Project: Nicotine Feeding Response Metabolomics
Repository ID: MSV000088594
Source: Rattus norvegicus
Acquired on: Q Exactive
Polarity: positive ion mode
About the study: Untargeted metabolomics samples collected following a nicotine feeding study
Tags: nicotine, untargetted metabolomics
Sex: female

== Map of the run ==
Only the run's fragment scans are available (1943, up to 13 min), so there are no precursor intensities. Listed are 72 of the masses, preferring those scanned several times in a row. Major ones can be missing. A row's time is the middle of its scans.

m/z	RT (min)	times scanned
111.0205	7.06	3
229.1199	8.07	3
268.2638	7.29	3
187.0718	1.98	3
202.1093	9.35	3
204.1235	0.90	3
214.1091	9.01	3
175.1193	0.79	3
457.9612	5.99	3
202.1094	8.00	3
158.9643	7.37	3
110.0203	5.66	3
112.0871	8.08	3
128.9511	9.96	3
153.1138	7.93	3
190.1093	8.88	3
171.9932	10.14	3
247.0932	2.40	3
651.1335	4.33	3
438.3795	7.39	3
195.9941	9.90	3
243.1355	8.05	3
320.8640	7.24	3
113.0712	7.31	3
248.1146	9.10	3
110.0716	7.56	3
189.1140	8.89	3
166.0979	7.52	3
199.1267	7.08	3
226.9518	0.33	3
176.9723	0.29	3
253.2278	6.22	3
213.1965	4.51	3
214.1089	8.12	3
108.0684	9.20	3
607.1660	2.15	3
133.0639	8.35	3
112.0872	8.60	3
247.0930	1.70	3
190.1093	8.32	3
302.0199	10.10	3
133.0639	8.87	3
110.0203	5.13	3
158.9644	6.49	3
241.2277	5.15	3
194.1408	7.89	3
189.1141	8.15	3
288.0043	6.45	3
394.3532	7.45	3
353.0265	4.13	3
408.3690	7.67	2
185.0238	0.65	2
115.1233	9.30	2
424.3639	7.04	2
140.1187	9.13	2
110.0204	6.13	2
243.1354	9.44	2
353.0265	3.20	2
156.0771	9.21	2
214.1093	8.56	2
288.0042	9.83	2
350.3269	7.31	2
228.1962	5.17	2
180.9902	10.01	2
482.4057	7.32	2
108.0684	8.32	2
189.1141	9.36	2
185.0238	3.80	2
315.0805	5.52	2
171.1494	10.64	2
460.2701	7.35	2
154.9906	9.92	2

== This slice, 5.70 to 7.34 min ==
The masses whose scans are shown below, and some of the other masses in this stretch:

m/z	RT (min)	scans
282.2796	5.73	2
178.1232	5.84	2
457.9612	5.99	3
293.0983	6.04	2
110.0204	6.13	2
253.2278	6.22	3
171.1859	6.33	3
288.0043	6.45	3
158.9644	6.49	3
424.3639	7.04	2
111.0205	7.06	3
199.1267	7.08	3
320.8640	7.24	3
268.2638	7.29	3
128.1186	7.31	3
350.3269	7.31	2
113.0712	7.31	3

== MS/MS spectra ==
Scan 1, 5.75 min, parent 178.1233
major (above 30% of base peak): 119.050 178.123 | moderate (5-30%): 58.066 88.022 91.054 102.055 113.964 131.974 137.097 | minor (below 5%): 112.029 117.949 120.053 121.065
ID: The ion is C11H16NO+. (p = 1.00).
Possible structures for C11H16NO [M]+ (probability): (3-formylphenyl)methyl-trimethylazanium, C[N+](C)(C)Cc1cccc(C=O)c1: 0.17; (2-formylphenyl)methyl-trimethylazanium, C[N+](C)(C)Cc1ccccc1C=O: 0.17; trimethyl(phenacyl)azanium, C[N+](C)(C)CC(=O)c1ccccc1: 0.16; (4-formylphenyl)methyl-trimethylazanium, C[N+](C)(C)Cc1ccc(C=O)cc1: 0.04; something else: 0.46
Peak formulas, by exact mass: 58.066 C3H8N+; 91.054 C7H7+; 119.050 C8H7O+; 121.065 C8H9O+; 137.097 C9H13O+; 178.123 C11H16NO+ precursor

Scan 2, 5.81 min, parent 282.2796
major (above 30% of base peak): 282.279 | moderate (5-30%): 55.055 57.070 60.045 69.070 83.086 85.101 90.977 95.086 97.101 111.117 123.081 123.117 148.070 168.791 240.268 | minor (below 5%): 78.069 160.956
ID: The ion is C18H36NO+. (p = 1.00).
Possible structures (probability): N-[(E)-hexadec-2-enyl]acetamide, CCCCCCCCCCCCCC=CCNC(C)=O as [M+H]+: 0.37; N-[(2S,3R)-3-hydroxyhexadecan-2-yl]acetamide, CCCCCCCCCCCCCC(O)C(C)NC(C)=O as [M+H-H2O]+: 0.08; something else: 0.55
Peak formulas, by exact mass: 55.055 C4H7+; 57.070 C4H9+; 60.045 C2H6NO+; 69.070 C5H9+; 83.086 C6H11+; 85.101 C6H13+; 95.086 C7H11+; 97.101 C7H13+; 111.117 C8H15+; 123.081 C8H11O+; 123.117 C9H15+; 240.268 C16H34N+; 282.279 C18H36NO+ precursor

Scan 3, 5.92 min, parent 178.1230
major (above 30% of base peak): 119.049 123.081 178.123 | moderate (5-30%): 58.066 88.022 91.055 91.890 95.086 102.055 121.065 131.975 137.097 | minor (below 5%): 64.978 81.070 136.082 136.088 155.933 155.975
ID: The ion is C11H16NO+. (p = 1.00).
Possible structures for C11H16NO [M]+ (probability): (2-formylphenyl)methyl-trimethylazanium, C[N+](C)(C)Cc1ccccc1C=O: 0.33; trimethyl(phenacyl)azanium, C[N+](C)(C)CC(=O)c1ccccc1: 0.16; (3-formylphenyl)methyl-trimethylazanium, C[N+](C)(C)Cc1cccc(C=O)c1: 0.13; (4-formylphenyl)methyl-trimethylazanium, C[N+](C)(C)Cc1ccc(C=O)cc1: 0.05; something else: 0.33
Peak formulas, by exact mass: 58.066 C3H8N+; 81.070 C6H9+; 91.055 C7H7+; 95.086 C7H11+; 119.049 C8H7O+; 121.065 C8H9O+; 123.081 C8H11O+; 136.088 C9H12O+•; 137.097 C9H13O+; 178.123 C11H16NO+ precursor

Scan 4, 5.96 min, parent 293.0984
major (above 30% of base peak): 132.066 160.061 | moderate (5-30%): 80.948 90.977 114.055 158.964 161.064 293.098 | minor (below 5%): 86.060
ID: Putatively EDTA (C10H16N2O8, [M+H]+): O=C(O)CN(CCN(CC(=O)O)CC(=O)O)CC(=O)O.
Peak formulas, by exact mass: 86.060 C4H8NO+; 114.055 C5H8NO2+; 132.066 C5H10NO3+; 160.061 C6H10NO4+ (*CCN(CC(=O)O)CC(=O)O); 293.098 C10H17N2O8+ precursor

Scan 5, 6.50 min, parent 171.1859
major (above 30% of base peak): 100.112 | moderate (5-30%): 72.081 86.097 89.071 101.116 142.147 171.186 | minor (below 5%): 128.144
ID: Ion C10H23N2+, likely [M+H]+ of C10H22N2; structure open. (p = 0.90).
Peak formulas, by exact mass: 72.081 C4H10N+; 86.097 C5H12N+; 100.112 C6H14N+; 128.144 C8H18N+; 171.186 C10H23N2+ precursor

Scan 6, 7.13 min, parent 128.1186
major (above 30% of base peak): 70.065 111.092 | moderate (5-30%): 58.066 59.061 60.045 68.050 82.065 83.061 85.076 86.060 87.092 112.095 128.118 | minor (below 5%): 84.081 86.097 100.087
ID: The ion is C6H14N3+. (p = 1.00).
Possible structures for C6H13N3 [M+H]+ (probability): 2-(2-methyl-4,5-dihydroimidazol-1-yl)ethanamine, CC1=NCCN1CCN: 0.10; something else: 0.90
Peak formulas, by exact mass: 58.066 C3H8N+; 59.061 C2H7N2+; 68.050 C4H6N+; 70.065 C4H8N+; 82.065 C5H8N+; 83.061 C4H7N2+; 84.081 C5H10N+; 85.076 C4H9N2+; 86.097 C5H12N+; 87.092 C4H11N2+; 100.087 C4H10N3+; 111.092 C6H11N2+; 128.118 C6H14N3+ precursor

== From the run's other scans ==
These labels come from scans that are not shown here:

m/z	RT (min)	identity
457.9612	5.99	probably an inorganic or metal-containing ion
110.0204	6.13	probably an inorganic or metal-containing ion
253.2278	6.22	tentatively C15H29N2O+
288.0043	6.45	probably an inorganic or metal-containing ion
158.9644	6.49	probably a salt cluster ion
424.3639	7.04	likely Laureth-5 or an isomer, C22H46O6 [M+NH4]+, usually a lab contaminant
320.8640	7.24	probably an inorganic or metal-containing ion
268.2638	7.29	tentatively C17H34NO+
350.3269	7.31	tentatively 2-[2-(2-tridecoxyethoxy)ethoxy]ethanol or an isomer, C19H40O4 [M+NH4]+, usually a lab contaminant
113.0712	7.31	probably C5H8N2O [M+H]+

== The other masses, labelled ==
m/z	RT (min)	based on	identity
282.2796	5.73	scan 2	C18H36NO+
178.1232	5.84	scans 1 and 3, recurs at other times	C11H16NO+ (perhaps background, or a peak's tail)
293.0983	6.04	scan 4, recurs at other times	putatively EDTA, C10H16N2O8 [M+H]+, usually a lab contaminant (perhaps background, or a peak's tail)
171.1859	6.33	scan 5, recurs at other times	probably C10H22N2 [M+H]+ (perhaps background, or a peak's tail)
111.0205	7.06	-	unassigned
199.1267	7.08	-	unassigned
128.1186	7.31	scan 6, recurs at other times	C6H14N3+ (perhaps background, or a peak's tail)